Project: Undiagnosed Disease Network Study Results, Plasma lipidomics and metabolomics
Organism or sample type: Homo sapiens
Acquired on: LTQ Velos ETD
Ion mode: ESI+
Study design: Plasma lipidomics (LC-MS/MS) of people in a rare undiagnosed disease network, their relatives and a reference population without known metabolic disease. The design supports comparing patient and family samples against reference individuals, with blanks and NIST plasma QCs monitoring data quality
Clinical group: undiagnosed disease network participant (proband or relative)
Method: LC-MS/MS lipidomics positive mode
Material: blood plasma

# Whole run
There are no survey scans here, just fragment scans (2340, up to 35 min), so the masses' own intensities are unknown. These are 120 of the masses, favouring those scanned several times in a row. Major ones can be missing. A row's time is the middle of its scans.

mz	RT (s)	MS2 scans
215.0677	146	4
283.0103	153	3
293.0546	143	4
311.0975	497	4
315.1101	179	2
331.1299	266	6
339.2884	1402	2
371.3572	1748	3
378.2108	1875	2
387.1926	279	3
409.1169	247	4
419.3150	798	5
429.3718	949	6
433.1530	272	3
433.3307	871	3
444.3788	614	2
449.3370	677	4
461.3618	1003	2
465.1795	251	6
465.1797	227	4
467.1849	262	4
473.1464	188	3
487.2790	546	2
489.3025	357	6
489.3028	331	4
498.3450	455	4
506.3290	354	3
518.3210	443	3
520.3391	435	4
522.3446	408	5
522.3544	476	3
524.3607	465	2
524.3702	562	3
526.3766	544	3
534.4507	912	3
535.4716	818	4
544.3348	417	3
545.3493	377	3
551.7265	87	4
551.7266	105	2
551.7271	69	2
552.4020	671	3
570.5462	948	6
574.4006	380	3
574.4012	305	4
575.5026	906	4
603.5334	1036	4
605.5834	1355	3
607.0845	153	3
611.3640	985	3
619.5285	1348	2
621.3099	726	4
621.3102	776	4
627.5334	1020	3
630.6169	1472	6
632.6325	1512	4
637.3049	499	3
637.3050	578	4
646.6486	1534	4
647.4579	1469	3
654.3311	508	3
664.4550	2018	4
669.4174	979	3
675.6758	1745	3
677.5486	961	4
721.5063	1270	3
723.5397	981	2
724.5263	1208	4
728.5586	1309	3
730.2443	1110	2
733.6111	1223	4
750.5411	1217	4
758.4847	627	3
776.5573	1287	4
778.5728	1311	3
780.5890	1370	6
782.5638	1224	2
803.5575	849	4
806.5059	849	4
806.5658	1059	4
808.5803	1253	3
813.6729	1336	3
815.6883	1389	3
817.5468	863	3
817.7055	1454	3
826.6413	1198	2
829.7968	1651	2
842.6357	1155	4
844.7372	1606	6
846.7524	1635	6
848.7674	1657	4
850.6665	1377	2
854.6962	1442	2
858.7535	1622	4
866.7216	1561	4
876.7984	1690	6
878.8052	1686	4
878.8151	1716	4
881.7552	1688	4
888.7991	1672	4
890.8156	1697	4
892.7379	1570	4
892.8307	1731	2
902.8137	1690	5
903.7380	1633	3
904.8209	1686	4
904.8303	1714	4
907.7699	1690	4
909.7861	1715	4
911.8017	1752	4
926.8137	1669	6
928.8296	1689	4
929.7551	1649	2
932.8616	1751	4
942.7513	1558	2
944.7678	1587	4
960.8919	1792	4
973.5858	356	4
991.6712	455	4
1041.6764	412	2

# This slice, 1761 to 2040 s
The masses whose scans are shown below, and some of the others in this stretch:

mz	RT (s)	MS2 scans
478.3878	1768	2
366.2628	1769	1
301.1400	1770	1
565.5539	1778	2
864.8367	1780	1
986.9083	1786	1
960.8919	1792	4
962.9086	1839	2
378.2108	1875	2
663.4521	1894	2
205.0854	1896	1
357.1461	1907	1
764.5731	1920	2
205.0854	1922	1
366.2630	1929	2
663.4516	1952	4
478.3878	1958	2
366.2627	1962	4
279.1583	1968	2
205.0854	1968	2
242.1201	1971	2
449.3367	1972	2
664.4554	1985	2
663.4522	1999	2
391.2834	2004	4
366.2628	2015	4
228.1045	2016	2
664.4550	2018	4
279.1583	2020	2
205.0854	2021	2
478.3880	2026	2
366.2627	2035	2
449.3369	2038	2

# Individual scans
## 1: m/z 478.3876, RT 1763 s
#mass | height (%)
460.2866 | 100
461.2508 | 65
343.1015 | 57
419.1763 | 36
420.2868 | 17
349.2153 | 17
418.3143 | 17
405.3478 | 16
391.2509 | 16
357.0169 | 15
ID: Ion formula probably C29H52NO4+. Some main peaks are unassigned, so the spectrum may be mixed.

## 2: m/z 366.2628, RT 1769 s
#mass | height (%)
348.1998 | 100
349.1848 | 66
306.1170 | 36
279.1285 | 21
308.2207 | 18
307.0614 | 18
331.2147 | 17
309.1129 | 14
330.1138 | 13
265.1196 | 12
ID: Ion formula probably C21H36NO4+. Some main peaks are unassigned, so the spectrum may be mixed.

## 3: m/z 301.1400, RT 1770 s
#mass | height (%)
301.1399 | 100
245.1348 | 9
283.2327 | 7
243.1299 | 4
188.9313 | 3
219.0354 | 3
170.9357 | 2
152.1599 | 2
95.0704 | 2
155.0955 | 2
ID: Ion formula probably C16H22NaO4+. This scan alone may not settle the call.

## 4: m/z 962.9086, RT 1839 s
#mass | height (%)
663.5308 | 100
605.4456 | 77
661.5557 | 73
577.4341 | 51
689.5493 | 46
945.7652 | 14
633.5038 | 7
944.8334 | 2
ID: Ion formula probably C61H120NO6+. Some main peaks are unassigned, so the spectrum may be mixed.

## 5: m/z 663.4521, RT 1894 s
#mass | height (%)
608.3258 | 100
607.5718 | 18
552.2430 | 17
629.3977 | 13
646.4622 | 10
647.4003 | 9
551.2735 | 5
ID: The ion is C42H64O4P+. This scan alone may not settle the call. Some main peaks are unassigned, so the spectrum may be mixed.

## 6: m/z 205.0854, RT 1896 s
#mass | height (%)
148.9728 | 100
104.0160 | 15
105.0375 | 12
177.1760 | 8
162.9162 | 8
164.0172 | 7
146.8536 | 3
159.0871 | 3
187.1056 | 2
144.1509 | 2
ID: Ion formula probably C12H13O3+. This scan alone may not settle the call. Some main peaks are unassigned, so the spectrum may be mixed.

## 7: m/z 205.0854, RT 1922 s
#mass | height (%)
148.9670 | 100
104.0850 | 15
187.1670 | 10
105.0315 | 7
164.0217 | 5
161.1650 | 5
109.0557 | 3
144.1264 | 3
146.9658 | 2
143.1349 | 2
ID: The ion is C12H13O3+. This scan alone may not settle the call. Some main peaks are unassigned, so the spectrum may be mixed.

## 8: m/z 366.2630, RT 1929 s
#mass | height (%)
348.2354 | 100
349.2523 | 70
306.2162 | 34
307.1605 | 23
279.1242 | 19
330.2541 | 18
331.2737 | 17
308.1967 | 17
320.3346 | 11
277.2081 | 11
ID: Ion formula probably C21H36NO4+. Some main peaks are unassigned, so the spectrum may be mixed.

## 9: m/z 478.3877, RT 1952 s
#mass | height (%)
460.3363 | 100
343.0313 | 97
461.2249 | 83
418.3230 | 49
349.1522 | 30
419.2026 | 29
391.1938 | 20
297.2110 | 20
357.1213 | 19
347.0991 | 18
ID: Ion formula probably C29H52NO4+. Some main peaks are unassigned, so the spectrum may be mixed.

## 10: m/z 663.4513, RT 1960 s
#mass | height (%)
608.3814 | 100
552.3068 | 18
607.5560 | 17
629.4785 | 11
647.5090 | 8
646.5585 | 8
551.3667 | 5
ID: The ion is C42H64O4P+. This scan alone may not settle the call. Some main peaks are unassigned, so the spectrum may be mixed.

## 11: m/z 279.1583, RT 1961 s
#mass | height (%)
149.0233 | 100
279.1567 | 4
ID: Likely formula C16H22O4 ([M+H]+, ion C16H23O4+). Likely class: Benzene and substituted derivatives.
Assigned peaks:
  149.0233 = C8H5O3+ (loss of C8H18O)
  279.1567 = C16H23O4+ (precursor)
Chance of each structure for C16H22O4 [M+H]+:
  Dibutyl phthalate, CCCCOC(=O)c1ccccc1C(=O)OCCCC: 0.27
  Octyl hydrogen phthalate, CCCCCCCCOC(=O)c1ccccc1C(=O)O: 0.07
  Diisobutyl phthalate, CC(C)COC(=O)c1ccccc1C(=O)OCC(C)C: 0.07
  not listed: 0.59

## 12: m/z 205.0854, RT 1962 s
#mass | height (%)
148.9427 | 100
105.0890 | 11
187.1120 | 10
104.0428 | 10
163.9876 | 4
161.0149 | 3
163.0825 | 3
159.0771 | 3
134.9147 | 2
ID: Ion formula probably C12H13O3+. This scan alone may not settle the call. Some main peaks are unassigned, so the spectrum may be mixed.

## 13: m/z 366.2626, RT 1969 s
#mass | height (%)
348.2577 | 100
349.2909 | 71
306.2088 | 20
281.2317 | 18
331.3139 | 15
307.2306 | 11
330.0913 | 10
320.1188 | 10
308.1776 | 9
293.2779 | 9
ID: Ion formula probably C21H36NO4+. Some main peaks are unassigned, so the spectrum may be mixed.

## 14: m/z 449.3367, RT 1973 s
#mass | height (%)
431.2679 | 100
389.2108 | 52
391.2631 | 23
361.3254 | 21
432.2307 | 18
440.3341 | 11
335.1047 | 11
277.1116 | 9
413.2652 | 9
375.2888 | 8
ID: Ion formula probably C26H45N2O4+. This scan alone may not settle the call. Some main peaks are unassigned, so the spectrum may be mixed.

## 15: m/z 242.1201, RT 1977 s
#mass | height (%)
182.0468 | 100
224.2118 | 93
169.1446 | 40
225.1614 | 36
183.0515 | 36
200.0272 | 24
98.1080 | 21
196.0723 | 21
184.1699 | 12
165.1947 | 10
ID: Ion formula probably C12H20NO2S+. This scan alone may not settle the call. Some main peaks are unassigned, so the spectrum may be mixed.

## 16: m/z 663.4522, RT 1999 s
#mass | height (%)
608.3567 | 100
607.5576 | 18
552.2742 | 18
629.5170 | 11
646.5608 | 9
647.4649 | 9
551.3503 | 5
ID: The ion is C42H64O4P+. This scan alone may not settle the call. Some main peaks are unassigned, so the spectrum may be mixed.

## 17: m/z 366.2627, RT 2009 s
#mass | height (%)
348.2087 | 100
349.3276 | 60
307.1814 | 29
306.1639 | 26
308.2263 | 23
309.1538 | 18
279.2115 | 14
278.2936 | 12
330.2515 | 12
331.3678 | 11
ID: Ion formula probably C21H36NO4+. This scan alone may not settle the call. Some main peaks are unassigned, so the spectrum may be mixed.

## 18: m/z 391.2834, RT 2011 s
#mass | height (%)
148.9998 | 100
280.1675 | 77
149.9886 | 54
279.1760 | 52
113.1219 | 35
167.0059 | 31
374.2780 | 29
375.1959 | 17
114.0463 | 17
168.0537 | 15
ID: The ion is C24H39O4+. This scan alone may not settle the call. Some main peaks are unassigned, so the spectrum may be mixed.

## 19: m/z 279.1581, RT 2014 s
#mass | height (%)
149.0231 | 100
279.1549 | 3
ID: Likely formula C16H22O4 ([M+H]+, ion C16H23O4+).
Assigned peaks:
  149.0231 = C8H5O3+ (loss of C8H18O)
Chance of each structure for C16H22O4 [M+H]+:
  Dibutyl phthalate, CCCCOC(=O)c1ccccc1C(=O)OCCCC: 0.24
  Octyl hydrogen phthalate, CCCCCCCCOC(=O)c1ccccc1C(=O)O: 0.07
  Diisobutyl phthalate, CC(C)COC(=O)c1ccccc1C(=O)OCC(C)C: 0.06
  not listed: 0.63

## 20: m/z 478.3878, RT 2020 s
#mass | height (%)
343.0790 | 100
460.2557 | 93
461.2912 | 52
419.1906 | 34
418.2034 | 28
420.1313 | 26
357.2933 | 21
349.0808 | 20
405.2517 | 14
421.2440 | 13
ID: Ion formula probably C29H52NO4+. Some main peaks are unassigned, so the spectrum may be mixed.

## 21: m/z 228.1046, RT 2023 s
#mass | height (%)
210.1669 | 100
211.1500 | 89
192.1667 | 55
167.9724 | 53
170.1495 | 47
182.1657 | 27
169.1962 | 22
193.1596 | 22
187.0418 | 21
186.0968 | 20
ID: Not annotated.

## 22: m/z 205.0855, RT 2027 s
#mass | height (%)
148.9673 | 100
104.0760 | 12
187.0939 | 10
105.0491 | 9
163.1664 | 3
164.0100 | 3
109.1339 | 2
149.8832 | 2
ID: Ion formula probably C12H13O3+. This scan alone may not settle the call. Some main peaks are unassigned, so the spectrum may be mixed.

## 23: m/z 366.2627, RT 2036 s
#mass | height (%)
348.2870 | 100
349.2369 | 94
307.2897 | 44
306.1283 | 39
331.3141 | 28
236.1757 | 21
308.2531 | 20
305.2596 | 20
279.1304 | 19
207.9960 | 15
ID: Ion formula probably C21H36NO4+. Some main peaks are unassigned, so the spectrum may be mixed.

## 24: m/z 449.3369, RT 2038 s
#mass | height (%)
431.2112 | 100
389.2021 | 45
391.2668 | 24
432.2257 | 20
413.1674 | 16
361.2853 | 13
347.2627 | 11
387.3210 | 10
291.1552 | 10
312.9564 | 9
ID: Ion formula probably C26H45N2O4+. This scan alone may not settle the call. Some main peaks are unassigned, so the spectrum may be mixed.

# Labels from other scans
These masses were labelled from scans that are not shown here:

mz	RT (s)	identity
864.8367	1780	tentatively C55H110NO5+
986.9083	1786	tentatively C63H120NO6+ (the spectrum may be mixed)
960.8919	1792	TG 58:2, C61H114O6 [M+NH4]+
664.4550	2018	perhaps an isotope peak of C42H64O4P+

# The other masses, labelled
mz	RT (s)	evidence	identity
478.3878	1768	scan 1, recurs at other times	tentatively C29H52NO4+ (the spectrum may be mixed) (perhaps background, or a peak's tail)
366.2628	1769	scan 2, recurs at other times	tentatively C21H36NO4+ (the spectrum may be mixed) (perhaps background, or a peak's tail)
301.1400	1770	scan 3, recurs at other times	tentatively C16H22NaO4+ (perhaps background, or a peak's tail)
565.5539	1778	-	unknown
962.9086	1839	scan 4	tentatively C61H120NO6+ (the spectrum may be mixed)
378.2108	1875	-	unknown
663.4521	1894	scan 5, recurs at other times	probably C42H64O4P+ (the spectrum may be mixed) (perhaps background, or a peak's tail)
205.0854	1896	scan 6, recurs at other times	tentatively C12H13O3+ (the spectrum may be mixed) (perhaps background, or a peak's tail)
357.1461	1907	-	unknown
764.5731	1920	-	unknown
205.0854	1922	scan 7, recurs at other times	probably C12H13O3+ (the spectrum may be mixed) (perhaps background, or a peak's tail)
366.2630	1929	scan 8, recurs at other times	tentatively C21H36NO4+ (the spectrum may be mixed) (perhaps background, or a peak's tail)
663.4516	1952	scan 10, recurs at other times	probably C42H64O4P+ (the spectrum may be mixed) (perhaps background, or a peak's tail)
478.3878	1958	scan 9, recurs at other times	tentatively C29H52NO4+ (the spectrum may be mixed) (perhaps background, or a peak's tail)
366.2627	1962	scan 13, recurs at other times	tentatively C21H36NO4+ (the spectrum may be mixed) (perhaps background, or a peak's tail)
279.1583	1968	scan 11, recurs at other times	probably C16H22O4 [M+H]+ (perhaps background, or a peak's tail)
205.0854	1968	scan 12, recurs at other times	tentatively C12H13O3+ (the spectrum may be mixed) (perhaps background, or a peak's tail)
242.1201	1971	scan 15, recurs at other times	tentatively C12H20NO2S+ (the spectrum may be mixed) (perhaps background, or a peak's tail)
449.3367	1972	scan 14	tentatively C26H45N2O4+ (the spectrum may be mixed)
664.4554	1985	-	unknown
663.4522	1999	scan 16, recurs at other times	probably C42H64O4P+ (the spectrum may be mixed) (perhaps background, or a peak's tail)
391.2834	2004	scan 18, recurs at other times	probably C24H39O4+ (the spectrum may be mixed) (perhaps background, or a peak's tail)
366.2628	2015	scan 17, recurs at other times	tentatively C21H36NO4+ (the spectrum may be mixed) (perhaps background, or a peak's tail)
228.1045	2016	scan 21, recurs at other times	unknown (perhaps background, or a peak's tail)
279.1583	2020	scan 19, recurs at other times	probably C16H22O4 [M+H]+ (perhaps background, or a peak's tail)
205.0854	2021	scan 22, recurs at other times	tentatively C12H13O3+ (the spectrum may be mixed) (perhaps background, or a peak's tail)
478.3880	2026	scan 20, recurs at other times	tentatively C29H52NO4+ (the spectrum may be mixed) (perhaps background, or a peak's tail)
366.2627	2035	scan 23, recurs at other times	tentatively C21H36NO4+ (the spectrum may be mixed) (perhaps background, or a peak's tail)
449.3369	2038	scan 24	tentatively C26H45N2O4+ (the spectrum may be mixed)